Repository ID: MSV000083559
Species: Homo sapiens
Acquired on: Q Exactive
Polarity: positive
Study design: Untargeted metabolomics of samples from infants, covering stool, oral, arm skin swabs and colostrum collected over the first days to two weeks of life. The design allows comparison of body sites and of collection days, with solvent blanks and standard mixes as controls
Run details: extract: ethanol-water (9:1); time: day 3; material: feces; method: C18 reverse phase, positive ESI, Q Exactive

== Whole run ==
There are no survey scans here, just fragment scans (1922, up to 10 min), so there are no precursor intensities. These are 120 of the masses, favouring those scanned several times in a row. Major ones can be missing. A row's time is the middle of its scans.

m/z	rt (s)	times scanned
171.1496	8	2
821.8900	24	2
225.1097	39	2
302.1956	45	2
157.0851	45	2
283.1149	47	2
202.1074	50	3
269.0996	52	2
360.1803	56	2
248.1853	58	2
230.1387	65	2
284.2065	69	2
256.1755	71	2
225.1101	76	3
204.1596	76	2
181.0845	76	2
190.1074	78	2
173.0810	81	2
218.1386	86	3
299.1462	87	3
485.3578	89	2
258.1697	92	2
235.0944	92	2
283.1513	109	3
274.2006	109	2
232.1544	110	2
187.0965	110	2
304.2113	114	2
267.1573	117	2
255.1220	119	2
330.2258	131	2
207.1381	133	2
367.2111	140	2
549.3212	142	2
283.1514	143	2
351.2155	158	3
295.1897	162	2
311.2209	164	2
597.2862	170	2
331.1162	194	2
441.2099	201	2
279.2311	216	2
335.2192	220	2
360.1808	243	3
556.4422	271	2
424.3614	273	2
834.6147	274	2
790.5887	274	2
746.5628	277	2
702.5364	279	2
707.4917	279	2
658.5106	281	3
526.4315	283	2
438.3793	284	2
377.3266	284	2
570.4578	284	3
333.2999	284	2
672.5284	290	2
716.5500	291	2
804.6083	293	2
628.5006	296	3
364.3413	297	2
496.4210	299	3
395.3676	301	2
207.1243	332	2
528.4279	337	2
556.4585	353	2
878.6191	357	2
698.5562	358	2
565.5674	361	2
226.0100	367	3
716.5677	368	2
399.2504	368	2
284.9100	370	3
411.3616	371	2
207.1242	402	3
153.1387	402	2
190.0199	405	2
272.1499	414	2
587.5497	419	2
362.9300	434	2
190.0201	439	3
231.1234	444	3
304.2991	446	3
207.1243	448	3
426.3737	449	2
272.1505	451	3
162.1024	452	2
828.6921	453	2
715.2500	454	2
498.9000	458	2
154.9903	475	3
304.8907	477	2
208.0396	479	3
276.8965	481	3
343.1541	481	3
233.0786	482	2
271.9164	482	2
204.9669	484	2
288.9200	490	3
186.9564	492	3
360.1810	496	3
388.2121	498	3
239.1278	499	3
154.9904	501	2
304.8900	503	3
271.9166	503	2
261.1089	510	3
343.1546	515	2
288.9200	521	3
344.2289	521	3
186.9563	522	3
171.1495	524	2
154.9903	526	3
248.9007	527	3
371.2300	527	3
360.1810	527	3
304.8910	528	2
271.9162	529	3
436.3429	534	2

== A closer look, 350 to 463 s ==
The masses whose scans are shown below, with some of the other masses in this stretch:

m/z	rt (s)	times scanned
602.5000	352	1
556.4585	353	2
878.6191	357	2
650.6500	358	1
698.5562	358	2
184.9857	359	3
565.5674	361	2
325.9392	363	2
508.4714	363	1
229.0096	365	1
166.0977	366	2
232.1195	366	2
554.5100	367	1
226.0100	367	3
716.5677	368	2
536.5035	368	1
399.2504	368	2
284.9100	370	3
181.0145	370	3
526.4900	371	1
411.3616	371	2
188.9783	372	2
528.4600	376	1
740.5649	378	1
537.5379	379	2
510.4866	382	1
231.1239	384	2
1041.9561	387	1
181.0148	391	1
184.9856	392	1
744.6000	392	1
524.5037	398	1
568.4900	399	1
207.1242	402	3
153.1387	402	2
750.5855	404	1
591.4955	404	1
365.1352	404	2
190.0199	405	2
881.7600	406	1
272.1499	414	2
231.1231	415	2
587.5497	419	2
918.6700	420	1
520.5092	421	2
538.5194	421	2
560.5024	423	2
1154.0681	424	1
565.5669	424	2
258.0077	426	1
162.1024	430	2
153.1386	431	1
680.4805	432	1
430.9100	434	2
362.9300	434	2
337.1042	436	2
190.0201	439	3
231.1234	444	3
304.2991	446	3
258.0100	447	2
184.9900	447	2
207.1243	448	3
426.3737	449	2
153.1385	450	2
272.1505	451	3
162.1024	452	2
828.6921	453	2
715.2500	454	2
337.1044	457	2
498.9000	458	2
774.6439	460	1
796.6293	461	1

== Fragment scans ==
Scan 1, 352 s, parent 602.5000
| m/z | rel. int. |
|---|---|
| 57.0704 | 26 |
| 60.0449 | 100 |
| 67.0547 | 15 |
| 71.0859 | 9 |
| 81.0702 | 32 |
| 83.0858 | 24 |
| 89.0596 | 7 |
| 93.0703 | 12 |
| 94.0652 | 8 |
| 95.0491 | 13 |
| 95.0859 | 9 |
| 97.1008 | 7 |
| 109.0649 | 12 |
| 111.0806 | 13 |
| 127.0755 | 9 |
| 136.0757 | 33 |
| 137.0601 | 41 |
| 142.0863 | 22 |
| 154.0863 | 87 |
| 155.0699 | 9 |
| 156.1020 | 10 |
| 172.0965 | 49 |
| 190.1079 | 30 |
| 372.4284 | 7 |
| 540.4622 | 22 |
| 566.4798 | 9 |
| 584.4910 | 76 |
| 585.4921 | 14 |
Ion formula probably C34H68NO7+.
Peak formulas, by exact mass:
- 584.4910: C34H66NO6+ (H2O lost)
- 566.4798: C34H64NO5+ (2 H2O lost)
- 540.4622: C32H62NO5+ (C2H6O2 lost)
- 190.1079: C8H16NO4+
- 172.0965: C8H14NO3+
- 156.1020: C8H14NO2+
- 155.0699: C8H11O3+
- 154.0863: C8H12NO2+
- 142.0863: C7H12NO2+
- 137.0601: C8H9O2+
- 136.0757: C8H10NO+
- 127.0755: C7H11O2+
- 111.0806: C7H11O+
- 109.0649: C7H9O+
- 97.1008: C7H13+
- 95.0859: C7H11+
- 95.0491: C6H7O+
- 94.0652: C6H8N+
- 93.0703: C7H9+
- 83.0858: C6H11+
- 81.0702: C6H9+
- 71.0859: C5H11+
- 67.0547: C5H7+
- 60.0449: C2H6NO+
- 57.0704: C4H9+

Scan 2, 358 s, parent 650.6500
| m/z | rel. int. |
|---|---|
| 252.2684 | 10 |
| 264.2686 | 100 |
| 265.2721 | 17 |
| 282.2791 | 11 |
A weak lead: Cer 42:1;O2, C42H83NO3, [M+H]+.
Peak formulas, by exact mass:
- 282.2791: C18H36NO+
- 264.2686: C18H34N+
- 252.2684: C17H34N+

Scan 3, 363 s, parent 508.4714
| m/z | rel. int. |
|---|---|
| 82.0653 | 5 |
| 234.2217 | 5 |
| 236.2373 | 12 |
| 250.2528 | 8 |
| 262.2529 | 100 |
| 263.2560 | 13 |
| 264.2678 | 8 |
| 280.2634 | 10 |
A weak lead: Cer 32:2;O2, C32H61NO3, [M+H]+.
Peak formulas, by exact mass:
- 280.2634: C18H34NO+
- 264.2678: C18H34N+
- 262.2529: C18H32N+
- 250.2528: C17H32N+
- 236.2373: C16H30N+
- 234.2217: C16H28N+
- 82.0653: C5H8N+

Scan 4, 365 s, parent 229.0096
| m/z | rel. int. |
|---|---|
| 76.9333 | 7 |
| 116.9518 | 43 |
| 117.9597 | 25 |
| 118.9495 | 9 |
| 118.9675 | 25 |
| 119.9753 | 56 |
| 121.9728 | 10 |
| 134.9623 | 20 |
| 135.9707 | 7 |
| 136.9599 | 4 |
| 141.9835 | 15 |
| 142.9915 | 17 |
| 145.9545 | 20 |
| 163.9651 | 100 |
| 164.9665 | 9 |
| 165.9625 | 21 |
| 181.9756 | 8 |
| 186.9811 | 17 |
Likely inorganic or metal-containing ion.

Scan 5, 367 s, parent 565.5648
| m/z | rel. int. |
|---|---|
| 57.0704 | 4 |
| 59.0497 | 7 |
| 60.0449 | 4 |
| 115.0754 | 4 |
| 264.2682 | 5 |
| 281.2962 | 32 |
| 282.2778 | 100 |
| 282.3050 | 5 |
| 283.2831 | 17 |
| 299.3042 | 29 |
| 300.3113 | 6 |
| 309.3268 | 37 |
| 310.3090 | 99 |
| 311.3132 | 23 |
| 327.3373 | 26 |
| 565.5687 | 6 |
[M+H]+ of C36H72N2O2; probably N-[2-(hexadecanoylamino)ethyl]octadecanamide, CCCCCCCCCCCCCCCCCC(=O)NCCNC(=O)CCCCCCCCCCCCCCC or a near isomer. Likely class: Fatty Acyls.
Peak formulas, by exact mass:
- 565.5687: C36H73N2O2+ precursor
- 327.3373: C20H43N2O+
- 310.3090: C20H40NO+
- 309.3268: C20H41N2+
- 299.3042: C18H39N2O+
- 282.2778: C18H36NO+
- 281.2962: C18H37N2+
- 264.2682: C18H34N+
- 115.0754: C6H11O2+
- 60.0449: C2H6NO+
- 59.0497: C3H7O+
- 57.0704: C4H9+

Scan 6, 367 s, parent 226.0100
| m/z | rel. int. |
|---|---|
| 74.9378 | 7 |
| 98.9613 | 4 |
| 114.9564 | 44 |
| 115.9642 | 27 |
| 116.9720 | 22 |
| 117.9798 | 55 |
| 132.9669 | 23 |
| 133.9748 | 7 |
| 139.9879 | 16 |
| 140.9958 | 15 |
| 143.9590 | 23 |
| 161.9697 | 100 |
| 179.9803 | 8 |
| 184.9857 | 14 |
Likely inorganic or metal-containing ion.

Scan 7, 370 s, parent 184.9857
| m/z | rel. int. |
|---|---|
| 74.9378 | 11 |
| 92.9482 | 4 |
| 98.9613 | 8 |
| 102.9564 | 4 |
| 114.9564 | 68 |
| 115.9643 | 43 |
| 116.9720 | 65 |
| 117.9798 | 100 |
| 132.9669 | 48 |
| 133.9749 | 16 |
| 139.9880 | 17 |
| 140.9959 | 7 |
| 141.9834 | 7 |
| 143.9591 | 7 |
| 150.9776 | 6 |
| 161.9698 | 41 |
Likely inorganic or metal-containing ion.

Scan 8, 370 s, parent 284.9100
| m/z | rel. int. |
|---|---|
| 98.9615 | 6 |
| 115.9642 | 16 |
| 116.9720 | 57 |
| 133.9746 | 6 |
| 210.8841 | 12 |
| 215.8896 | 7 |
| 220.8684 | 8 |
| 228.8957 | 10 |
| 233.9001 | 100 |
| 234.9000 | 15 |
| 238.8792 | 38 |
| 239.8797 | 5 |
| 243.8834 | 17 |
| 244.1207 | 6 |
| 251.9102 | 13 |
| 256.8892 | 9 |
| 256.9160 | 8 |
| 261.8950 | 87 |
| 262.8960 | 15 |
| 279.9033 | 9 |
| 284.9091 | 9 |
Likely inorganic or metal-containing ion.

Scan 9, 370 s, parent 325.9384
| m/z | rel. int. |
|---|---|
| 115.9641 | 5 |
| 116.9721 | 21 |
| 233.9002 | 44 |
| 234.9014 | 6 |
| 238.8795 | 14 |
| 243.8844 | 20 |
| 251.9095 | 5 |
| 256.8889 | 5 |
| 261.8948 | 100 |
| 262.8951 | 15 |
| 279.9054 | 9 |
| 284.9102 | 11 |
Likely inorganic or metal-containing ion.

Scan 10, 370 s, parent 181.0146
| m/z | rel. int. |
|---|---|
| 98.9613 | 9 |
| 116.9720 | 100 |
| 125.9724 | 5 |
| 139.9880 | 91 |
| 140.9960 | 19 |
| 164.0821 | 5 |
Likely inorganic or metal-containing ion.

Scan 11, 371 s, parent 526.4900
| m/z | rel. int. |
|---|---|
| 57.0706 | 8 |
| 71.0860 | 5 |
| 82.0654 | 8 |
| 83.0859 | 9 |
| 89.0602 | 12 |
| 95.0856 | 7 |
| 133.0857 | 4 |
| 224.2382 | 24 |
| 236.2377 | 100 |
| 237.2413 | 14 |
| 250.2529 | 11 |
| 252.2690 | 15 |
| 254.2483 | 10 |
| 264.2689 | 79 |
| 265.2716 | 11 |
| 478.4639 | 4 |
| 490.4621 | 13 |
Fragments with one fitting formula: 95.0856 C7H11+, 89.0602 C4H9O2+, 83.0859 C6H11+, 82.0654 C5H8N+, 57.0706 C4H9+.

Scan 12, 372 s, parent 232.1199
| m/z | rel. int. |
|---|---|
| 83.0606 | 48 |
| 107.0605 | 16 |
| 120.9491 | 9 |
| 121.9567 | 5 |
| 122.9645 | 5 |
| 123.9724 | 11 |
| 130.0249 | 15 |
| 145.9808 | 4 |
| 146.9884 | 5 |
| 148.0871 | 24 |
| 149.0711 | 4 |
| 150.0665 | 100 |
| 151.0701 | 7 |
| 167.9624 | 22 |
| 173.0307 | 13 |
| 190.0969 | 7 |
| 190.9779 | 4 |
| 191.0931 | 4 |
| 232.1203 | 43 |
Likely formula C11H13N5O ([M+H]+, ion C11H14N5O+).
Peak formulas, by exact mass:
- 232.1203: C11H14N5O+ precursor
- 191.0931: C9H11N4O+ (C2H3N lost)
- 190.0969: C10H12N3O+ (CH2N2 lost)
- 150.0665: C7H8N3O+ (C4H6N2 lost)
- 149.0711: C8H9N2O+ (C3H5N3 lost)
- 148.0871: C8H10N3+ (C3H4N2O lost)
- 107.0605: C6H7N2+ (C5H7N3O lost)
- 83.0606: C4H7N2+ (C7H7N3O lost)

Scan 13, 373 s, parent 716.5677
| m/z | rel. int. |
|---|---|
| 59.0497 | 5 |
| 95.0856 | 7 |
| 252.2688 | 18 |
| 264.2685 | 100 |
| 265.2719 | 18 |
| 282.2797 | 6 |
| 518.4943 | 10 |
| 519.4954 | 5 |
Likely the lipid HexCer 34:1;O3 (C40H77NO9, [M+H]+).
Peak formulas, by exact mass:
- 519.4954: C38H63+
- 518.4943: C34H64NO2+ (C6H14O7 lost)
- 282.2797: C18H36NO+
- 264.2685: C18H34N+
- 252.2688: C17H34N+
- 95.0856: C7H11+
- 59.0497: C3H7O+

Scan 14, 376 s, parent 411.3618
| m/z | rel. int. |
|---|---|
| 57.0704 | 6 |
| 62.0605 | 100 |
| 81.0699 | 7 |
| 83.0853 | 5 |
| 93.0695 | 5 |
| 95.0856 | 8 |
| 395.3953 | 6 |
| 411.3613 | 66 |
Ion formula C29H47O+; adduct and structure open. A better scan would help confirm this. Much of the strong signal is not assigned to this ion.

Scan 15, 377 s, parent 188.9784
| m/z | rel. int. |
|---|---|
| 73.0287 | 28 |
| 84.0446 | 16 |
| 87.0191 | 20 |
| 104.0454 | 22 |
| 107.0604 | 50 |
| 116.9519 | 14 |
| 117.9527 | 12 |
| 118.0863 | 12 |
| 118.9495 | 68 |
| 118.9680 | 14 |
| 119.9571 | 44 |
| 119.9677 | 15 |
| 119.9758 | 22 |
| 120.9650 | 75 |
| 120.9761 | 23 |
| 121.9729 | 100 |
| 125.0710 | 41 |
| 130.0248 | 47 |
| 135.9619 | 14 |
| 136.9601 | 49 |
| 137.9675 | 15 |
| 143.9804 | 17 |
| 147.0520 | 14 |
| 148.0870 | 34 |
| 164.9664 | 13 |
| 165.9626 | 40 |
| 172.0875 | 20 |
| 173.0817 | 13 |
Likely inorganic or metal-containing ion. A better scan would help confirm this.

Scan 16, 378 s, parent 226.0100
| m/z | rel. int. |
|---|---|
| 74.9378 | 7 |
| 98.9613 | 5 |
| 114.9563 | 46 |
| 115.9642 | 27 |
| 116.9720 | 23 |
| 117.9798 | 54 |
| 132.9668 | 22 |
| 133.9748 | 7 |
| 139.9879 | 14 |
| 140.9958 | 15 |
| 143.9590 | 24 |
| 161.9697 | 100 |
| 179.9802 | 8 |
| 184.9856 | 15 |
Likely inorganic or metal-containing ion.

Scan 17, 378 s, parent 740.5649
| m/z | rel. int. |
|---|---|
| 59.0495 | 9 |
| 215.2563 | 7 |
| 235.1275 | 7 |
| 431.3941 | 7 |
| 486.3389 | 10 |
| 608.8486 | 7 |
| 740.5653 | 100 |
Ion formula C40H79NNaO9+; adduct and structure open. This ion alone may not settle the call.

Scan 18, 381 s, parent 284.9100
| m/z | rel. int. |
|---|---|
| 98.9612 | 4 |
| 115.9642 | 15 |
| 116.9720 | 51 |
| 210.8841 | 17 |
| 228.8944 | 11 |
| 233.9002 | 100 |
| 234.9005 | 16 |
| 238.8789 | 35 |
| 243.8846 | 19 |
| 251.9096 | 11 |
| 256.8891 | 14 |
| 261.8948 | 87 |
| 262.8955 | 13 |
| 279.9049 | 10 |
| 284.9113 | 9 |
Likely inorganic or metal-containing ion.

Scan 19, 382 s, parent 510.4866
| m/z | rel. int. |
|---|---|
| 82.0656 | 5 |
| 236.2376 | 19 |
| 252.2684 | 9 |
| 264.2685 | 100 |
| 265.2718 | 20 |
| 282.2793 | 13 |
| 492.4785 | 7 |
The fragments point to ceramide: Cer 18:1;O2/14:0, C32H63NO3, [M+H]+. Double-bond positions are not determined.
Peak formulas, by exact mass:
- 492.4785: C32H62NO2+ (H2O lost)
- 282.2793: C18H36NO+
- 264.2685: C18H34N+
- 252.2684: C17H34N+
- 236.2376: C16H30N+
- 82.0656: C5H8N+

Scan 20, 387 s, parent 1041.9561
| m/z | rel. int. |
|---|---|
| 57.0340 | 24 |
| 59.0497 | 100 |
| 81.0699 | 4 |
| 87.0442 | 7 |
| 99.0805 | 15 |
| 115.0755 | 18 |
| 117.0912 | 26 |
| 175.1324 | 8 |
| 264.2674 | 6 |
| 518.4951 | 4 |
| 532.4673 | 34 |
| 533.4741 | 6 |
Appears at about the same time as scan 19, and together they fit one molecule, C32H63NO3, as [M+H]+ there and [2M+Na]+ here. Likely the lipid Cer 32:1;O2 (C32H63NO3, [2M+Na]+). This ion alone may not settle the call.
Peak formulas, by exact mass:
- 518.4951: C34H64NO2+
- 175.1324: C9H19O3+
- 117.0912: C6H13O2+
- 115.0755: C6H11O2+
- 99.0805: C6H11O+
- 87.0442: C4H7O2+
- 81.0699: C6H9+
- 59.0497: C3H7O+
- 57.0340: C3H5O+

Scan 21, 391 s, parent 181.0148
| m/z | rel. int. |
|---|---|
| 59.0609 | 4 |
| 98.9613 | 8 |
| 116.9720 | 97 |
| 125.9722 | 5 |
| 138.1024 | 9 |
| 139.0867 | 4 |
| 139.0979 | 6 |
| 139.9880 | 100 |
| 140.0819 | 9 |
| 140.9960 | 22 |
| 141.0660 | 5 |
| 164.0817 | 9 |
Probably not a sample metabolite as such: nickel adduct ion, NiC6H9N3+.

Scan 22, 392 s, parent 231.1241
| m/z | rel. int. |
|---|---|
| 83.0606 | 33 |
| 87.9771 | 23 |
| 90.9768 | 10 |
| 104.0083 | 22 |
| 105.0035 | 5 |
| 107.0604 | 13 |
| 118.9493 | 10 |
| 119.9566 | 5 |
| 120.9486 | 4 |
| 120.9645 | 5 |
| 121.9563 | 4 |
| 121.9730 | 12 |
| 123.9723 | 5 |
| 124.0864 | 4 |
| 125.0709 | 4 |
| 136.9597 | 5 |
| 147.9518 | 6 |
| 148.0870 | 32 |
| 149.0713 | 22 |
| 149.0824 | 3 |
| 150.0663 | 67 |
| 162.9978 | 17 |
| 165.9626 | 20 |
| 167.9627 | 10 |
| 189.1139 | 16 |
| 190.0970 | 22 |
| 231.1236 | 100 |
Ion formula C12H15N4O+; adduct and structure open. A better scan would help confirm this.
Peak formulas, by exact mass:
- 231.1236: C12H15N4O+ precursor
- 190.0970: C10H12N3O+ (C2H3N lost)
- 189.1139: C10H13N4+ (C2H2O lost)
- 150.0663: C7H8N3O+ (C5H7N lost)
- 149.0824: C7H9N4+ (C5H6O lost)
- 149.0713: C8H9N2O+ (C4H6N2 lost)
- 148.0870: C8H10N3+ (C4H5NO lost)
- 125.0709: C6H9N2O+ (C6H6N2 lost)
- 124.0864: C6H10N3+ (C6H5NO lost)
- 107.0604: C6H7N2+ (C6H8N2O lost)
- 83.0606: C4H7N2+ (C8H8N2O lost)

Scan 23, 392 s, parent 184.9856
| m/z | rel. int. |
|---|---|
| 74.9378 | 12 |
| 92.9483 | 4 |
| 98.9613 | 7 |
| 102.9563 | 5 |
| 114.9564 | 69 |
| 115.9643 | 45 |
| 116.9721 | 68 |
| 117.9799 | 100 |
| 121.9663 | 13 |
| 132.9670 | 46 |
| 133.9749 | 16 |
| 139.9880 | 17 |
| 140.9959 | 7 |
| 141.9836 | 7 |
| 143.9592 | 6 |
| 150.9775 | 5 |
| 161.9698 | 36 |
Likely inorganic or metal-containing ion.

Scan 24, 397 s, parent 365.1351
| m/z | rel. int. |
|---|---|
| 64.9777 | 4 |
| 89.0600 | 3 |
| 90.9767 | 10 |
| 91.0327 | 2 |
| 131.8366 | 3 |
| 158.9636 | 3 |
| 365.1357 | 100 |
Ion formula C20H22NaO5+; adduct and structure open. This ion alone may not settle the call.

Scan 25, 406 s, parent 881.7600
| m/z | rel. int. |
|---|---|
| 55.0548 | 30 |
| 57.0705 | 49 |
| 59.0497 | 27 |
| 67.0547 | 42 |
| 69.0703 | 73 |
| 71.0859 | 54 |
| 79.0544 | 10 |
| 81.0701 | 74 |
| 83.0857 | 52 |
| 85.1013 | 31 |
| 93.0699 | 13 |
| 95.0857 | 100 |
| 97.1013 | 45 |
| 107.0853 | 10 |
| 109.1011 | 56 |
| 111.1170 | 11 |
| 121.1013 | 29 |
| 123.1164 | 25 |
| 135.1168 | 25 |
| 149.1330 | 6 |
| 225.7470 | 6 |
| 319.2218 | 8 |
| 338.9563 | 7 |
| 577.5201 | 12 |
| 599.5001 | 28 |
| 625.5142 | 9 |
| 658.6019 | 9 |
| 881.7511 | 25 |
Likely formula C55H102O6 ([M+Na]+, ion C55H102NaO6+). Likely class: Glycerolipids.
Peak formulas, by exact mass:
- 881.7511: C55H102NaO6+ precursor
- 625.5142: C39H70NaO4+
- 149.1330: C11H17+
- 135.1168: C10H15+
- 123.1164: C9H15+
- 121.1013: C9H13+
- 111.1170: C8H15+
- 109.1011: C8H13+
- 107.0853: C8H11+
- 97.1013: C7H13+
- 95.0857: C7H11+
- 93.0699: C7H9+
- 85.1013: C6H13+
- 83.0857: C6H11+
- 81.0701: C6H9+
- 79.0544: C6H7+
- 71.0859: C5H11+
- 69.0703: C5H9+
- 67.0547: C5H7+
- 59.0497: C3H7O+
- 57.0705: C4H9+
- 55.0548: C4H7+

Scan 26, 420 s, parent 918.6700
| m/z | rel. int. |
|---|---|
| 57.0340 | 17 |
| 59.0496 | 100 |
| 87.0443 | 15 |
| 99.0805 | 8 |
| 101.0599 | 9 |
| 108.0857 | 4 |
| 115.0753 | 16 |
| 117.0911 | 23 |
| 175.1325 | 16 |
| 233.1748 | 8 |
Fragments with one fitting formula: 87.0443 C4H7O2+, 59.0496 C3H7O+, 57.0340 C3H5O+.

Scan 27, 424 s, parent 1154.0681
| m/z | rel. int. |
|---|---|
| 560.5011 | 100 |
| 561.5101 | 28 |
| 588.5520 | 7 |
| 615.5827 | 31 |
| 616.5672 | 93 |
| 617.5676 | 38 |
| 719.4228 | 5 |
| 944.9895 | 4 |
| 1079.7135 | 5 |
Ion formula probably C72H142N2NaO6+. This ion alone may not settle the call. Much of the strong signal is not assigned to this ion.

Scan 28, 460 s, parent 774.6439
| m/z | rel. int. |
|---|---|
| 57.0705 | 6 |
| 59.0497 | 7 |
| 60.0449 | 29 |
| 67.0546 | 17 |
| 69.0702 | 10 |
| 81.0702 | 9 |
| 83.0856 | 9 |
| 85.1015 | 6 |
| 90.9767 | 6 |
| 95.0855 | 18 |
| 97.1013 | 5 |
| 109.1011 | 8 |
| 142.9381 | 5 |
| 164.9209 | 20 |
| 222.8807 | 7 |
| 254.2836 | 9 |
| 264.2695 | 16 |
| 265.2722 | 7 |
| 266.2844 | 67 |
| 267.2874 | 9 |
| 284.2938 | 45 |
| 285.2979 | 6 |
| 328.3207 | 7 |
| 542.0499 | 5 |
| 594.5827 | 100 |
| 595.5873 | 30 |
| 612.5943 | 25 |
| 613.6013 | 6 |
A weak lead: HexCer 38:0;O3, C44H87NO9, [M+H]+.
Peak formulas, by exact mass:
- 612.5943: C38H78NO4+ (C6H10O5 lost)
- 594.5827: C38H76NO3+ (C6H12O6 lost)
- 328.3207: C20H42NO2+
- 284.2938: C18H38NO+
- 266.2844: C18H36N+
- 264.2695: C18H34N+
- 254.2836: C17H36N+
- 109.1011: C8H13+
- 97.1013: C7H13+
- 95.0855: C7H11+
- 85.1015: C6H13+
- 83.0856: C6H11+
- 81.0702: C6H9+
- 69.0702: C5H9+
- 67.0546: C5H7+
- 60.0449: C2H6NO+
- 59.0497: C3H7O+
- 57.0705: C4H9+

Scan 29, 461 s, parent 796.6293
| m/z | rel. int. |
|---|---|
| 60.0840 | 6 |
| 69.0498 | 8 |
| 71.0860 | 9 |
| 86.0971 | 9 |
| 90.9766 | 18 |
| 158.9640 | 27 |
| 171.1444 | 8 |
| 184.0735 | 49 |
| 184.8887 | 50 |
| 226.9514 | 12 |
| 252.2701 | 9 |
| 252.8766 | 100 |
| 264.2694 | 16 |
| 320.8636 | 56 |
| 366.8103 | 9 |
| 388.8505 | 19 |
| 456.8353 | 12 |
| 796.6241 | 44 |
Comes out with scan 28, and the two masses fit one molecule, C44H87NO9, as [M+H]+ there and [M+Na]+ here. From this scan alone: Fragments with one fitting formula: 86.0971 C5H12N+, 71.0860 C5H11+.

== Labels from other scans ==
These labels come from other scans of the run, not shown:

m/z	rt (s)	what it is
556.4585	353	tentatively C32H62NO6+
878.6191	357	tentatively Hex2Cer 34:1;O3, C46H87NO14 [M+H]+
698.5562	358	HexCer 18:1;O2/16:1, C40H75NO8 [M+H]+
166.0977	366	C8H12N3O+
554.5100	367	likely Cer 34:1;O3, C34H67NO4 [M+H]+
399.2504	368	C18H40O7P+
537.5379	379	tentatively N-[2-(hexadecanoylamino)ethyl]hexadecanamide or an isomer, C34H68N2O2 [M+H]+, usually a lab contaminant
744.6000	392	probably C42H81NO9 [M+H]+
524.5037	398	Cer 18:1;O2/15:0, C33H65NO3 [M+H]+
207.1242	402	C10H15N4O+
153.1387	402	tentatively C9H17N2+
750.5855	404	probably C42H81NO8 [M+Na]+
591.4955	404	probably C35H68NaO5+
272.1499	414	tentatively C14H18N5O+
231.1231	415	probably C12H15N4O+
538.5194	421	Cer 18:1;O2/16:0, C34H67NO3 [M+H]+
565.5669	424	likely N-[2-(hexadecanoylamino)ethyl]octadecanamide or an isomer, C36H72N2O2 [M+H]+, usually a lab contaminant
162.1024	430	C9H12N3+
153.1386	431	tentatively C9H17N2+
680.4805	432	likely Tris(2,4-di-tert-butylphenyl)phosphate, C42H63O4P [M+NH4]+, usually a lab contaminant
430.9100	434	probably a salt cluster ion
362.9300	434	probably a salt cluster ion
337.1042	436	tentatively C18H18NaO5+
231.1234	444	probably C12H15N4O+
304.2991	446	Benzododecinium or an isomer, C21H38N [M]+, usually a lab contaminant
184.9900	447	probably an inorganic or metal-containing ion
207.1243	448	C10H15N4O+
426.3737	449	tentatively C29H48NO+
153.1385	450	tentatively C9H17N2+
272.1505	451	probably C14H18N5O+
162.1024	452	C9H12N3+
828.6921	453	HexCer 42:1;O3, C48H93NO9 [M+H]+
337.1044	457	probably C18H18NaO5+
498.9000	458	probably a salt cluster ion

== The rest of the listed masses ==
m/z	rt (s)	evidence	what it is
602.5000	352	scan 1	tentatively C34H68NO7+
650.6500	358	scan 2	tentatively Cer 42:1;O2, C42H83NO3 [M+H]+
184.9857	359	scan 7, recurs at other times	probably an inorganic or metal-containing ion (perhaps background, or a peak's tail)
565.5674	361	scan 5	likely N-[2-(hexadecanoylamino)ethyl]octadecanamide or an isomer, C36H72N2O2 [M+H]+, usually a lab contaminant
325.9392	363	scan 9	probably an inorganic or metal-containing ion
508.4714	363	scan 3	tentatively Cer 32:2;O2, C32H61NO3 [M+H]+
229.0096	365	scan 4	probably an inorganic or metal-containing ion
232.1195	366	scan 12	probably C11H13N5O [M+H]+
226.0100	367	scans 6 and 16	probably an inorganic or metal-containing ion
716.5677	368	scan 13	likely HexCer 34:1;O3, C40H77NO9 [M+H]+
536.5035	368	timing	probably [M+H-H2O]+ of the molecule that gives 554.5100 (likely Cer 34:1;O3)
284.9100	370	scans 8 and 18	probably an inorganic or metal-containing ion
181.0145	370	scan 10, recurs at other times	probably an inorganic or metal-containing ion (perhaps background, or a peak's tail)
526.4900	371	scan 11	unknown
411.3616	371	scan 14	probably C29H47O+ (the spectrum may be mixed)
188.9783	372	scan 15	probably an inorganic or metal-containing ion
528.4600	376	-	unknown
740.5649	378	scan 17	probably C40H79NNaO9+
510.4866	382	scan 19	Cer 18:1;O2/14:0, C32H63NO3 [M+H]+
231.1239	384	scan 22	probably C12H15N4O+
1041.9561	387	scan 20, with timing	probably [2M+Na]+ of the molecule that gives 510.4866 (Cer 18:1;O2/14:0)
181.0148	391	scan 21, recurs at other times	probably a nickel adduct ion (perhaps background, or a peak's tail)
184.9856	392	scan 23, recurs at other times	probably an inorganic or metal-containing ion (perhaps background, or a peak's tail)
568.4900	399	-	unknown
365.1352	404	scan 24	probably C20H22NaO5+
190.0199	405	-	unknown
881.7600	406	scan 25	probably C55H102O6 [M+Na]+
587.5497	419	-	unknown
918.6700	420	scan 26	unknown
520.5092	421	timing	probably [M+H-H2O]+ of the molecule that gives 538.5194 (Cer 18:1;O2/16:0)
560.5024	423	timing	probably [M+Na]+ of the molecule that gives 538.5194 (Cer 18:1;O2/16:0)
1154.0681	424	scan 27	tentatively C72H142N2NaO6+ (the spectrum may be mixed)
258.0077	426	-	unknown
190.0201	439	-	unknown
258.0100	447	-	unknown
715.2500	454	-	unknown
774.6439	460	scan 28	tentatively HexCer 38:0;O3, C44H87NO9 [M+H]+
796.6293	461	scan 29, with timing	probably [M+Na]+ of the molecule that gives 774.6439 (tentatively HexCer 38:0;O3)

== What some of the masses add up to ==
- At 367 s, 2 masses probably come from one molecule, likely Cer 34:1;O3 (C34H67NO4): 554.5100 [M+H]+ and 536.5035 [M+H-H2O]+.
- At 382 s, 2 masses probably come from one molecule, Cer 18:1;O2/14:0 (C32H63NO3): 510.4866 [M+H]+ and 1041.9561 [2M+Na]+.
- At 421 s, 3 masses probably come from one molecule, Cer 18:1;O2/16:0 (C34H67NO3): 538.5194 [M+H]+, 560.5024 [M+Na]+ and 520.5092 [M+H-H2O]+.
- At 460 s, 2 masses probably come from one molecule, tentatively HexCer 38:0;O3 (C44H87NO9): 774.6439 [M+H]+ and 796.6293 [M+Na]+.